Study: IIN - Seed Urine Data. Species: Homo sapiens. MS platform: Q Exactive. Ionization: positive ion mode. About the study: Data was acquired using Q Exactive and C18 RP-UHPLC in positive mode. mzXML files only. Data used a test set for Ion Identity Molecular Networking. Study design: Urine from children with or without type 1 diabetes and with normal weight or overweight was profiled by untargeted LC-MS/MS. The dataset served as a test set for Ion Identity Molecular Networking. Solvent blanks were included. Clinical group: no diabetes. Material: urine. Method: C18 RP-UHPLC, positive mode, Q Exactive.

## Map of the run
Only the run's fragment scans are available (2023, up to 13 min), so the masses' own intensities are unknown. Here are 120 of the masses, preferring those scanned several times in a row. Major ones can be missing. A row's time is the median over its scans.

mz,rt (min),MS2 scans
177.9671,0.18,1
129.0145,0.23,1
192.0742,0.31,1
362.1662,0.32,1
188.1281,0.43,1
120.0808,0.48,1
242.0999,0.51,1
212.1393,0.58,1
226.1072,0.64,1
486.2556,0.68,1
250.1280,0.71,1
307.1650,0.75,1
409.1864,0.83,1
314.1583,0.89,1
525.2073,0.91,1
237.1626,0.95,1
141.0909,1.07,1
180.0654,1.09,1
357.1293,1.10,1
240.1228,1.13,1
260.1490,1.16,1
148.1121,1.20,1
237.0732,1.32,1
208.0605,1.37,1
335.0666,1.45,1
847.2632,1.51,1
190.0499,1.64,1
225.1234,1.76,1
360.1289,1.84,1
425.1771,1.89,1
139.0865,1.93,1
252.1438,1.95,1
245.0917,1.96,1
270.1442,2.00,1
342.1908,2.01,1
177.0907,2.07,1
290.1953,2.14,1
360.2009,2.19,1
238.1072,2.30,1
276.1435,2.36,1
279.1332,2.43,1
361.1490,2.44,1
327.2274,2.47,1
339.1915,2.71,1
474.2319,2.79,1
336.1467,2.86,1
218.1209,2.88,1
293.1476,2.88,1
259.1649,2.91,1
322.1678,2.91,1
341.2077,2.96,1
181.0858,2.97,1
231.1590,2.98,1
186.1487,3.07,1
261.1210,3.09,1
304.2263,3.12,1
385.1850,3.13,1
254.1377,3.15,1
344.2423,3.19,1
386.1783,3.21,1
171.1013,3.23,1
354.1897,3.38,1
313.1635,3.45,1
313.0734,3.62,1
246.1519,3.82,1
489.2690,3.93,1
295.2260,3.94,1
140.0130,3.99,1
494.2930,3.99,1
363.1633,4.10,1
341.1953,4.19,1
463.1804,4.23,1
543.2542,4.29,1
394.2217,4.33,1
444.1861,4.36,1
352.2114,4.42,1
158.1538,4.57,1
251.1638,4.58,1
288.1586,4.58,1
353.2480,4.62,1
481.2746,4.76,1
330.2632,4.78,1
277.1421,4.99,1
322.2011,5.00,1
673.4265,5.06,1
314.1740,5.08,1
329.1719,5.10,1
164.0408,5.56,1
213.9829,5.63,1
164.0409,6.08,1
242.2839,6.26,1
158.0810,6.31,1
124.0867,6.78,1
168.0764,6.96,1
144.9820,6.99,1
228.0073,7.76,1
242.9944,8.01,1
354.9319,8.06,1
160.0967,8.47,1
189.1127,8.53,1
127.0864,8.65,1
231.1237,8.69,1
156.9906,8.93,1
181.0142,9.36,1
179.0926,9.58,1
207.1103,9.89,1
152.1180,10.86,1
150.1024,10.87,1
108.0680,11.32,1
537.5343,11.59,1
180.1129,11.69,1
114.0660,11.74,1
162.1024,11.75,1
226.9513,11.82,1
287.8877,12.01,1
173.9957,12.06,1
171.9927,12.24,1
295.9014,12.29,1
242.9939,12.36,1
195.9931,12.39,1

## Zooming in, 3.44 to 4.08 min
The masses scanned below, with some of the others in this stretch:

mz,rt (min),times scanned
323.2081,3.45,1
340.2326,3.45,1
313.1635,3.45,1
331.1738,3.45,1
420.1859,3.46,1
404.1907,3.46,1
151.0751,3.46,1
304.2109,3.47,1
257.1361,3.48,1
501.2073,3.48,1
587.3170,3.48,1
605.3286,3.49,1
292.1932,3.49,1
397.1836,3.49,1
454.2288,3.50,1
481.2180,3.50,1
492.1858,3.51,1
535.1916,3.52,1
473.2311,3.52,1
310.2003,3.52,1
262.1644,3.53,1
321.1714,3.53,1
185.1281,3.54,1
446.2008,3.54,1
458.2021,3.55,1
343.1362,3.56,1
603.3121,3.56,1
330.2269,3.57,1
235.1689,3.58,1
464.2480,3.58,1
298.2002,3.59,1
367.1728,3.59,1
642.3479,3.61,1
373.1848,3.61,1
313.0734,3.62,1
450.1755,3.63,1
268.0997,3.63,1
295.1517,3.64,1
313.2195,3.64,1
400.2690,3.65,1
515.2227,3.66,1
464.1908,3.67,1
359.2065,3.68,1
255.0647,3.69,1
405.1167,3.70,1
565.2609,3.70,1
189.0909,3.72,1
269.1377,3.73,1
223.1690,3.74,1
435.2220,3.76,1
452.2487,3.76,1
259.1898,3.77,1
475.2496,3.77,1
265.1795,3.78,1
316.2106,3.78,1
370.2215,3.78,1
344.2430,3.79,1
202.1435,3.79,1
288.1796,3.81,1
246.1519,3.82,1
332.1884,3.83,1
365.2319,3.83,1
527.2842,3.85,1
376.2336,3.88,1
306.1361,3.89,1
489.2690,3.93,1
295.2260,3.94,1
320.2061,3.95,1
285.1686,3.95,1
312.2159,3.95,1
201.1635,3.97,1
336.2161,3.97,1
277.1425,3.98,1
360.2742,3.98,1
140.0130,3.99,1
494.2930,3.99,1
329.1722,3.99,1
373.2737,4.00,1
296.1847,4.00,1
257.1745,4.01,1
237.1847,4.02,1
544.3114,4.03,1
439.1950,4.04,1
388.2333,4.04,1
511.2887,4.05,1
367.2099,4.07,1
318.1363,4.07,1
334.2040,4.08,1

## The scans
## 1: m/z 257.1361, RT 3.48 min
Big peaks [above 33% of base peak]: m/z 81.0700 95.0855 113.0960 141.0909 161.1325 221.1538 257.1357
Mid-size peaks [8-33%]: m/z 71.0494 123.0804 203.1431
Fragments with one fitting formula: 113.0960 C7H13O+, 95.0855 C7H11+, 81.0700 C6H9+, 71.0494 C4H7O+. Formula: undetermined. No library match.

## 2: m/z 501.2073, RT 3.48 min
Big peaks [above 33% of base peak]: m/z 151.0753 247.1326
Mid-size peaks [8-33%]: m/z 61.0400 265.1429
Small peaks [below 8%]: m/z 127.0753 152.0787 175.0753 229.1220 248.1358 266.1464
Candidate ion formulas, none certain: C22H33N2O11+ 0.46. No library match.

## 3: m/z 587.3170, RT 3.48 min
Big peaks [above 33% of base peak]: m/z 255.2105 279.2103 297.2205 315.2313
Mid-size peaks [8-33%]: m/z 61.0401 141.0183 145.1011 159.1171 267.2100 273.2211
Fragments with one fitting formula: 159.1171 C12H15+, 145.1011 C11H13+. Formula: undetermined. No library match.

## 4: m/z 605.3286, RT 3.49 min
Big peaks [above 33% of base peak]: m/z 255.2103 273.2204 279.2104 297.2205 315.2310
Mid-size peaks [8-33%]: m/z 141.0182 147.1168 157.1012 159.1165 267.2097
Fragments with one fitting formula: 159.1165 C12H15+, 157.1012 C12H13+, 147.1168 C11H15+. Candidate ion formulas, none certain: C28H49N2O12+ 0.14. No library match.

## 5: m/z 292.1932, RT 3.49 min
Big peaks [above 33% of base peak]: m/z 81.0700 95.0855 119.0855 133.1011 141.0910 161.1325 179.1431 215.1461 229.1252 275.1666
Neutral losses: NH3 to 275.1666. Candidate ion formulas, none certain: C14H30NO3S+ 0.81. Top candidate: [M+H]+ of C14H29NO3S. If C14H30NO3S+: assigned product ions: 275.1666 C14H27O3S+, 229.1252 C12H21O2S+, 215.1461 C12H23OS+, 179.1431 C12H19O+, 161.1325 C12H17+, 141.0910 C8H13O2+, 133.1011 C10H13+, 119.0855 C9H11+, 95.0855 C7H11+, 81.0700 C6H9+. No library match.

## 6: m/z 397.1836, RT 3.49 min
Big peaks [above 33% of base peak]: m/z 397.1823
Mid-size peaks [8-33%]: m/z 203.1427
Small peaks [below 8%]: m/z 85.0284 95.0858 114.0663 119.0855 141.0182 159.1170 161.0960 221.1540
Fragments with one fitting formula: 159.1170 C12H15+, 119.0855 C9H11+, 95.0858 C7H11+, 85.0284 C4H5O2+. Formula: undetermined. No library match.

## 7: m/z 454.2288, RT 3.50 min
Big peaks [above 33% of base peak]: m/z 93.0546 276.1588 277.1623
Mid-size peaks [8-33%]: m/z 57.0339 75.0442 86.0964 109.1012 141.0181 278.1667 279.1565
Fragments with one fitting formula: 109.1012 C8H13+, 93.0546 C3H9O3+, 86.0964 C5H12N+, 75.0442 C3H7O2+, 57.0339 C3H5O+. Formula: undetermined. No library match.

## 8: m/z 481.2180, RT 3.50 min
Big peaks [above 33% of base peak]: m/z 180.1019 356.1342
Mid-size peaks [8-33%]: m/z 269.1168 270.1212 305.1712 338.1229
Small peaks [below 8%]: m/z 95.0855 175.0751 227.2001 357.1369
Fragments with one fitting formula: 95.0855 C7H11+. Candidate ion formulas, none certain: C23H33N2O9+ 0.39. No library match.

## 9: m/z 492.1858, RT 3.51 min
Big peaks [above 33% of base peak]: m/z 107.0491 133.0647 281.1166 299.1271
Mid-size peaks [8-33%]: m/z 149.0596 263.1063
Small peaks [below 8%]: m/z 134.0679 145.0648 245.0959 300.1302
Tentatively Enterolactone 3''-glucuronide, O=C1OCC(Cc2cccc(OC3OC(C(=O)O)C(O)C(O)C3O)c2)C1Cc1cccc(O)c1 or a related isomer (C24H26O10, [M+NH4]+).
Fragment ions:
  107.0491 = C7H7O+
  133.0647 = C9H9O+
  145.0648 = C10H9O+
  149.0596 = C9H9O2+
  245.0959 = C18H13O+
  263.1063 = C18H15O2+
  281.1166 = C18H17O3+
  299.1271 = C18H19O4+ (C6H11NO6 lost)
Possible structures for C24H26O10 [M+NH4]+ (probability):
  Enterolactone 3''-glucuronide, O=C1OCC(Cc2cccc(OC3OC(C(=O)O)C(O)C(O)C3O)c2)C1Cc1cccc(O)c1 (26%)
  Enterolactone 3'-glucuronide, O=C1OCC(Cc2cccc(O)c2)C1Cc1cccc(OC2OC(C(=O)O)C(O)C(O)C2O)c1 (24%)
  other (50%)

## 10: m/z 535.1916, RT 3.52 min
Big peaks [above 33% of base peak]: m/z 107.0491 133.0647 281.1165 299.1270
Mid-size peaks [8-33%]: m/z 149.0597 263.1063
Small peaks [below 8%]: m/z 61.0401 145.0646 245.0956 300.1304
[2M+H]+ of C13H17NO3S; best candidate, uncertain: N-phenylacetyl-methionine, CSCCC(NC(=O)Cc1ccccc1)C(=O)O. Another ion of the same compound would help confirm this.
Fragment ions:
  107.0491 = C7H7O+
  133.0647 = C9H9O+
  145.0646 = C10H9O+
  149.0597 = C9H9O2+

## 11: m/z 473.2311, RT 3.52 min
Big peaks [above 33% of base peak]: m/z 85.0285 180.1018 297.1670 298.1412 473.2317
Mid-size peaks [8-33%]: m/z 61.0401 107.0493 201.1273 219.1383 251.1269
Best ion formula, uncertain: C22H37N2O7S+.
Fragment ions:
  85.0285 = C4H5O2+
  107.0493 = C7H7O+
  180.1018 = C10H14NO2+
  201.1273 = C14H17O+
  219.1383 = C14H19O2+
  251.1269 = C14H19O4+
  298.1412 = C15H22O6+•
  473.2317 = C22H37N2O7S+ precursor
Possible structures for C22H36N2O7S [M+H]+ (probability):
  CCCC=CC=CC(CC(=O)OC(CC(=O)[O-])C[N+](C)(C)C)SCC(NC(C)=O)C(=O)O (in silico) (11%)
  other (89%)

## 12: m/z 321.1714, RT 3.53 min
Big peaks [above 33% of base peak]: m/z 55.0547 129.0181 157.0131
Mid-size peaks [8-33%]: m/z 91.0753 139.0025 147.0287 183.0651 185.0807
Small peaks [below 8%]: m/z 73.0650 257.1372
Fragments with one fitting formula: 91.0753 C4H11O2+, 73.0650 C4H9O+, 55.0547 C4H7+. Formula: undetermined. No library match.

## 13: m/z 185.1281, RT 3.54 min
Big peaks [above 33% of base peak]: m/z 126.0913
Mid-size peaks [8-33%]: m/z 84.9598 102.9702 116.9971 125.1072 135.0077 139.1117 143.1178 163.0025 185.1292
Ion C9H17N2O2+, likely [M+H]+ of C9H16N2O2; structure open.
Fragment ions:
  125.1072 = C7H13N2+ (C2H4O2 lost)
  126.0913 = C7H12NO+ (C2H5NO lost)
  143.1178 = C7H15N2O+ (C2H2O lost)
  185.1292 = C9H17N2O2+ precursor
Possible structures for C9H16N2O2 [M+H]+ (probability):
  N-[3-(2-oxopyrrolidin-1-yl)propyl]acetamide, CC(=O)NCCCN1CCCC1=O (46%)
  other (54%)

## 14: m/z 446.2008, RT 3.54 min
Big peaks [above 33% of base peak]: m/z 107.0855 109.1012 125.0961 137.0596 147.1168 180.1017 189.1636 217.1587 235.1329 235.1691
Best ion formula, uncertain: C20H32NO10+.
Fragment ions:
  107.0855 = C8H11+
  109.1012 = C8H13+
  125.0961 = C8H13O+
  137.0596 = C8H9O2+
  147.1168 = C11H15+
  180.1017 = C10H14NO2+
  189.1636 = C14H21+
  217.1587 = C15H21O+
  235.1329 = C14H19O3+
  235.1691 = C15H23O2+

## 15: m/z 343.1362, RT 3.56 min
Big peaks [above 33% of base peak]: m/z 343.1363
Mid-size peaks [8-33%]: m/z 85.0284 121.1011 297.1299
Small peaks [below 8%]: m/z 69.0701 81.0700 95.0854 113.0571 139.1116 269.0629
Neutral losses: CH2O2 to 297.1299. Fragments with one fitting formula: 139.1116 C9H15O+, 121.1011 C9H13+, 95.0854 C7H11+, 85.0284 C4H5O2+, 81.0700 C6H9+, 69.0701 C5H9+. Formula: undetermined. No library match.

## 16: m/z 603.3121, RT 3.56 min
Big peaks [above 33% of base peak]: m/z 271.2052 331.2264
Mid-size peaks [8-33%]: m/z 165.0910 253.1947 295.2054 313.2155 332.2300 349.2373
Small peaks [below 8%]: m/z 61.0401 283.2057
Candidate ion formulas, none certain: C28H47N2O12+ 0.21. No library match.

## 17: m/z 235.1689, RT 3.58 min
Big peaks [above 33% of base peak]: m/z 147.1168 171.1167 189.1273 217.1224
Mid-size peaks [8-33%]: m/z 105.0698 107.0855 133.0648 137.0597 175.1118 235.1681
Neutral losses: C2H6O to 189.1273. Fragments with one fitting formula: 147.1168 C11H15+, 107.0855 C8H11+, 105.0698 C8H9+. Formula: undetermined. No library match.

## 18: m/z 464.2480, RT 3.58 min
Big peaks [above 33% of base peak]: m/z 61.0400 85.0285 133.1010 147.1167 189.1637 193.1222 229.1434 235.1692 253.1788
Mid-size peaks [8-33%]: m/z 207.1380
Best ion formula, uncertain: C21H38NO10+.
Fragment ions:
  85.0285 = C4H5O2+
  133.1010 = C10H13+
  147.1167 = C11H15+
  189.1637 = C14H21+
  193.1222 = C12H17O2+
  207.1380 = C13H19O2+
  229.1434 = C12H21O4+
  235.1692 = C15H23O2+
  253.1788 = C15H25O3+

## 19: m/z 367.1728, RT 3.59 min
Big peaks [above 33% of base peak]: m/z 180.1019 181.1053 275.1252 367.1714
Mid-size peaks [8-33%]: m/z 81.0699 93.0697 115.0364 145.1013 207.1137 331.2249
Fragments with one fitting formula: 145.1013 C11H13+, 93.0697 C7H9+, 81.0699 C6H9+. Formula: undetermined. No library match.

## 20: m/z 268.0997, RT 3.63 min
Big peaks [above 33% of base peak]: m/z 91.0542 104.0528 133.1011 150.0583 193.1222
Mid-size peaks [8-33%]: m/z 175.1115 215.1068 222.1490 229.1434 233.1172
Tentatively N-phenylacetyl-methionine, CSCCC(NC(=O)Cc1ccccc1)C(=O)O or a related isomer (C13H17NO3S, [M+H]+). Class: Carboxylic acids and derivatives.
Fragment ions:
  91.0542 = C7H7+ (C6H11NO3S lost)
  104.0528 = C4H10NS+ (C9H8O3 lost)
  133.1011 = C10H13+ (C3H5NO3S lost)
  150.0583 = C5H12NO2S+ (C8H6O lost)
  175.1115 = C12H15O+ (CH3NO2S lost)
  193.1222 = C12H17O2+ (CHNOS lost)
Possible structures for C13H17NO3S [M+H]+ (probability):
  N-phenylacetyl-methionine, CSCCC(NC(=O)Cc1ccccc1)C(=O)O (13%)
  other (87%)

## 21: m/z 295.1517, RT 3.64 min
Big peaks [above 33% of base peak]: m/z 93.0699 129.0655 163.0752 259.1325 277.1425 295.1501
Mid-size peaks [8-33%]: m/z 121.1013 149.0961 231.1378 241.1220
Neutral losses: H2O to 277.1425. Fragments with one fitting formula: 129.0655 C5H9N2O2+, 121.1013 C9H13+, 93.0699 C7H9+. Formula: undetermined. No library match.

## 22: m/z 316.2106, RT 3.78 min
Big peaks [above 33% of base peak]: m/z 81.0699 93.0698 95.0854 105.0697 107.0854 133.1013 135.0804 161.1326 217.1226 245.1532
Ion C16H30NO5+, likely [M+NH4]+ of C16H26O5; structure open. This scan alone may not settle the call.
Fragment ions:
  81.0699 = C6H9+
  93.0698 = C7H9+
  95.0854 = C7H11+
  105.0697 = C8H9+
  107.0854 = C8H11+
  133.1013 = C10H13+
  135.0804 = C9H11O+
  161.1326 = C12H17+
  217.1226 = C14H17O2+
  245.1532 = C16H21O2+

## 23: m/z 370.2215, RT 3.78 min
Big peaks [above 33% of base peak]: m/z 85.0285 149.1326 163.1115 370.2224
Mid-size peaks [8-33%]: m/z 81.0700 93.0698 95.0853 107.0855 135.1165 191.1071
acylcarnitine; CAR 12:3;O2; C19H31NO6; [M+H]+.
Fragment ions:
  81.0700 = C6H9+
  85.0285 = C4H5O2+
  93.0698 = C7H9+
  95.0853 = C7H11+
  107.0855 = C8H11+
  135.1165 = C10H15+
  149.1326 = C11H17+
  163.1115 = C11H15O+
  191.1071 = C12H15O2+ (C7H17NO4 lost)
  370.2224 = C19H32NO6+ precursor

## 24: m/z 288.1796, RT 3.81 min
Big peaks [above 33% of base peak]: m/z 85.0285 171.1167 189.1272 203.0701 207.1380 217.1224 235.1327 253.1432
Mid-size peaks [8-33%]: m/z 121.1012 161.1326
Ion C14H26NO5+, likely [M+NH4]+ of C14H22O5; structure open.
Fragment ions:
  85.0285 = C4H5O2+
  121.1012 = C9H13+ (C5H13NO5 lost)
  161.1326 = C12H17+
  171.1167 = C13H15+
  189.1272 = C13H17O+
  207.1380 = C13H19O2+
  217.1224 = C14H17O2+
  235.1327 = C14H19O3+ (2 H2O + NH3 lost)
  253.1432 = C14H21O4+ (H2O + NH3 lost)

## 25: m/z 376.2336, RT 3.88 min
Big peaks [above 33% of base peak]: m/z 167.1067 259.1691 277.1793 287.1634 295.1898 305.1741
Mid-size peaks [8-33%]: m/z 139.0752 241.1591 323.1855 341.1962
Ion C18H34NO7+, likely [M+NH4]+ of C18H30O7; structure open.
Fragment ions:
  139.0752 = C8H11O2+
  167.1067 = C10H15O2+
  241.1591 = C17H21O+
  259.1691 = C17H23O2+
  277.1793 = C17H25O3+
  287.1634 = C18H23O3+
  295.1898 = C17H27O4+
  305.1741 = C18H25O4+
  323.1855 = C18H27O5+ (2 H2O + NH3 lost)
  341.1962 = C18H29O6+ (H2O + NH3 lost)

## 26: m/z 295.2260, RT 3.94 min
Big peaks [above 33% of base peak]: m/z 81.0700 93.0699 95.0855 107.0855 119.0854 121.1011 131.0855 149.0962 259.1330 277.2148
Ion formula C18H31O3+; adduct and structure open.
Fragment ions:
  81.0700 = C6H9+
  93.0699 = C7H9+
  95.0855 = C7H11+
  107.0855 = C8H11+ (C10H20O3 lost)
  119.0854 = C9H11+ (C9H20O3 lost)
  121.1011 = C9H13+ (C9H18O3 lost)
  131.0855 = C10H11+
  149.0962 = C10H13O+ (C8H18O2 lost)
  277.2148 = C18H29O2+ (H2O lost)

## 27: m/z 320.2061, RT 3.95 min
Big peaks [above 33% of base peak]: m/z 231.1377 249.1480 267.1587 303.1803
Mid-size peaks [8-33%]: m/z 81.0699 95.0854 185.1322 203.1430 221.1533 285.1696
Ion formula C15H30NO6+; adduct and structure open.
Fragment ions:
  81.0699 = C6H9+
  95.0854 = C7H11+
  185.1322 = C14H17+
  203.1430 = C14H19O+
  221.1533 = C14H21O2+
  231.1377 = C15H19O2+
  249.1480 = C15H21O3+
  267.1587 = C15H23O4+ (2 H2O + NH3 lost)
  285.1696 = C15H25O5+ (H2O + NH3 lost)
  303.1803 = C15H27O6+ (NH3 lost)

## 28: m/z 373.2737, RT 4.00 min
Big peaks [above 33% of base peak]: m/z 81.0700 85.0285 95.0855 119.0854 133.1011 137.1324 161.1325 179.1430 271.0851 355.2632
Ion formula C24H37O3+; adduct and structure open.
Fragment ions:
  81.0700 = C6H9+
  85.0285 = C4H5O2+
  95.0855 = C7H11+
  119.0854 = C9H11+
  133.1011 = C10H13+
  137.1324 = C10H17+
  161.1325 = C12H17+
  179.1430 = C12H19O+ (C12H18O2 lost)
  355.2632 = C24H35O2+ (H2O lost)
Possible structures for C24H38O4 [M+H-H2O]+ (probability):
  3alpha,12beta-Dihydroxy-5beta-chol-9(11)-en-24-oic Acid, CC(CCC(=O)O)C1CCC2C3CCC4CC(O)CCC4(C)C3=CC(O)C12C (10%)
  other (90%)

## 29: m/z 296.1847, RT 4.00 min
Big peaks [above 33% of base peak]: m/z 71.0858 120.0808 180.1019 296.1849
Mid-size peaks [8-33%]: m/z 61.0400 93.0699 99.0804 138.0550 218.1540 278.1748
The ion is best explained as C16H26NO4+.
Fragment ions:
  71.0858 = C5H11+
  93.0699 = C7H9+
  99.0804 = C6H11O+ (C10H15NO3 lost)
  120.0808 = C8H10N+ (C8H16O4 lost)
  138.0550 = C7H8NO2+ (C9H18O2 lost)
  180.1019 = C10H14NO2+ (C6H12O2 lost)
  218.1540 = C14H20NO+ (C2H6O3 lost)
  278.1748 = C16H24NO3+ (H2O lost)
  296.1849 = C16H26NO4+ precursor

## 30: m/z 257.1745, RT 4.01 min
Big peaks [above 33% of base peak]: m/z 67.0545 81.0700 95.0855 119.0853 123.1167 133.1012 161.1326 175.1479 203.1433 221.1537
Ion formula C14H25O4+; adduct and structure open.
Fragment ions:
  67.0545 = C5H7+ (C9H18O4 lost)
  81.0700 = C6H9+ (C8H16O4 lost)
  95.0855 = C7H11+ (C7H14O4 lost)
  119.0853 = C9H11+
  123.1167 = C9H15+ (C5H10O4 lost)
  133.1012 = C10H13+
  161.1326 = C12H17+
  175.1479 = C13H19+
  203.1433 = C14H19O+ (3 H2O lost)
  221.1537 = C14H21O2+ (2 H2O lost)

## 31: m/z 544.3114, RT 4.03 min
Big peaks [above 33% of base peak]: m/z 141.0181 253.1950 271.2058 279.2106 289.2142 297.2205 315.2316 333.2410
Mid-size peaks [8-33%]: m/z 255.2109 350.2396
Ion C27H46NO10+, likely [M+NH4]+ of C27H42O10; structure open. Class: Steroids and steroid derivatives.
Fragment ions:
  141.0181 = C6H5O4+
  253.1950 = C19H25+
  255.2109 = C19H27+
  271.2058 = C19H27O+
  279.2106 = C21H27+
  297.2205 = C21H29O+
  315.2316 = C21H31O2+
  333.2410 = C21H33O3+

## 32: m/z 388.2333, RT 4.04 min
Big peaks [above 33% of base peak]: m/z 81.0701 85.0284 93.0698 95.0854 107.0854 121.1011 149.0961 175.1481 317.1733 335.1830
Candidate ion formulas, none certain: C19H34NO7+ 0.63. If C19H34NO7+: peaks explained: 317.1733 C19H25O4+, 175.1481 C13H19+, 149.0961 C10H13O+, 121.1011 C9H13+, 107.0854 C8H11+, 95.0854 C7H11+, 93.0698 C7H9+, 85.0284 C4H5O2+, 81.0701 C6H9+. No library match.

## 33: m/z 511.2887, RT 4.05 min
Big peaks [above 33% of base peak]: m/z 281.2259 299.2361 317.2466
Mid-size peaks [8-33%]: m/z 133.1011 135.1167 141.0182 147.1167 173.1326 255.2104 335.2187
Ion C27H43O9+, likely [M+H]+ of C27H42O9; structure open. Class: Steroids and steroid derivatives.
Fragment ions:
  133.1011 = C10H13+
  135.1167 = C10H15+
  141.0182 = C6H5O4+
  147.1167 = C11H15+
  173.1326 = C13H17+
  255.2104 = C19H27+
  281.2259 = C21H29+
  299.2361 = C21H31O+
  317.2466 = C21H33O2+ (C6H10O7 lost)

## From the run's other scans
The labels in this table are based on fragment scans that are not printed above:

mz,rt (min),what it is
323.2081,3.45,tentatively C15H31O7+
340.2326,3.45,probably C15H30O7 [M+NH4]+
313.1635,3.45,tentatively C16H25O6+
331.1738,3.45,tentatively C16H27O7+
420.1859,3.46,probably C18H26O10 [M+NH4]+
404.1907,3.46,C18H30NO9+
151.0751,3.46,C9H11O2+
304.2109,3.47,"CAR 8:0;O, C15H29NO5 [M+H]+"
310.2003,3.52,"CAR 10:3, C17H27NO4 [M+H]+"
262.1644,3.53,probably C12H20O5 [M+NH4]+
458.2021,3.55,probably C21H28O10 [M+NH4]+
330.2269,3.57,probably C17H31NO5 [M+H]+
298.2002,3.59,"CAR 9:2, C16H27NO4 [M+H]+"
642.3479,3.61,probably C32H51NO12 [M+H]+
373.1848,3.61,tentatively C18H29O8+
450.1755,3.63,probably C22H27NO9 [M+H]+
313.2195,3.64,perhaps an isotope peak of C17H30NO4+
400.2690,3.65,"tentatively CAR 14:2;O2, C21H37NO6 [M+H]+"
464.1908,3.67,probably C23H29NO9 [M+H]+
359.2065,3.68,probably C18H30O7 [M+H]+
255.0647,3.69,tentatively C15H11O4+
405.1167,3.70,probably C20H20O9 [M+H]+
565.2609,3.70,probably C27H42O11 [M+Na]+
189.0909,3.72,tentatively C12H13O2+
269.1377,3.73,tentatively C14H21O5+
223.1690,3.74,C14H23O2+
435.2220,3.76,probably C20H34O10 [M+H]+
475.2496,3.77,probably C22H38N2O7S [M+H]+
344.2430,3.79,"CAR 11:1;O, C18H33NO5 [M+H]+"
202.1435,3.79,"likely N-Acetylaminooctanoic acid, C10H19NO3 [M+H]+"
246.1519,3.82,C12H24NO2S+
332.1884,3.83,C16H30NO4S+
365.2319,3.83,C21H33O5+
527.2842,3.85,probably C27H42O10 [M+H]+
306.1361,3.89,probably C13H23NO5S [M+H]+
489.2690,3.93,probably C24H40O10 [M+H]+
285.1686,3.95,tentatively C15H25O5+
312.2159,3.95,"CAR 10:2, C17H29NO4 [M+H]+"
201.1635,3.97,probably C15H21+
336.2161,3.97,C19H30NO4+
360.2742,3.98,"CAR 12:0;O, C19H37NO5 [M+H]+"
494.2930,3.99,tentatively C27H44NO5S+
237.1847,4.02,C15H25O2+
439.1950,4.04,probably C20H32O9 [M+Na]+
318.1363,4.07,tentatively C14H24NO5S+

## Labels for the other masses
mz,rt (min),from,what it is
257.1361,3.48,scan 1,unlabelled
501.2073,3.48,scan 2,unlabelled
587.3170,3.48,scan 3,unlabelled
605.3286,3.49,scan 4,unlabelled
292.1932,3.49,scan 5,unlabelled
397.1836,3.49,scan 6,unlabelled
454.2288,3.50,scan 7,unlabelled
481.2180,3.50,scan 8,unlabelled
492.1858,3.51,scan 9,"tentatively Enterolactone 3''-glucuronide or an isomer, C24H26O10 [M+NH4]+"
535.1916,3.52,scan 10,"tentatively N-phenylacetyl-methionine, C13H17NO3S [2M+H]+"
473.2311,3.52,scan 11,tentatively C22H37N2O7S+
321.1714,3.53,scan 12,unlabelled
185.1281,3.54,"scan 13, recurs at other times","probably C9H16N2O2 [M+H]+ (perhaps background, or a peak's tail)"
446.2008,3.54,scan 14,tentatively C20H32NO10+
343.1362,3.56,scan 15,unlabelled
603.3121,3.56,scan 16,unlabelled
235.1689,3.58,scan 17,unlabelled
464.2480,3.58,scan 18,tentatively C21H38NO10+
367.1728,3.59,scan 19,unlabelled
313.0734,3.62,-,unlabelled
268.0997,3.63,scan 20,"tentatively N-phenylacetyl-methionine or an isomer, C13H17NO3S [M+H]+"
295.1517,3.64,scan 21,unlabelled
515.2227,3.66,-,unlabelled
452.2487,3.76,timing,probably [M+NH4]+ of the molecule that gives 435.2220 (C20H34O10)
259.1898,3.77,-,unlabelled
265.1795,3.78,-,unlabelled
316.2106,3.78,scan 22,probably C16H26O5 [M+NH4]+
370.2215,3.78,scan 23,"CAR 12:3;O2, C19H31NO6 [M+H]+"
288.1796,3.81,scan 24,probably C14H22O5 [M+NH4]+
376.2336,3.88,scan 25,probably C18H30O7 [M+NH4]+
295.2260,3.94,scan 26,C18H31O3+
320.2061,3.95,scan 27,C15H30NO6+
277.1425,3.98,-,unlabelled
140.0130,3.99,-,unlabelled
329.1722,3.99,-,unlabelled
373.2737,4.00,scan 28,C24H37O3+
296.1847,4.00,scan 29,C16H26NO4+
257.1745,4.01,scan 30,C14H25O4+
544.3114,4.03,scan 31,probably C27H42O10 [M+NH4]+
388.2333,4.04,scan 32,unlabelled
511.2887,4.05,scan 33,probably C27H42O9 [M+H]+
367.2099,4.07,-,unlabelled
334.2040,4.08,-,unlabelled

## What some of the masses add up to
- At 3.76 min, 2 masses probably come from one molecule, C20H34O10: 435.2220 [M+H]+ and 452.2487 [M+NH4]+.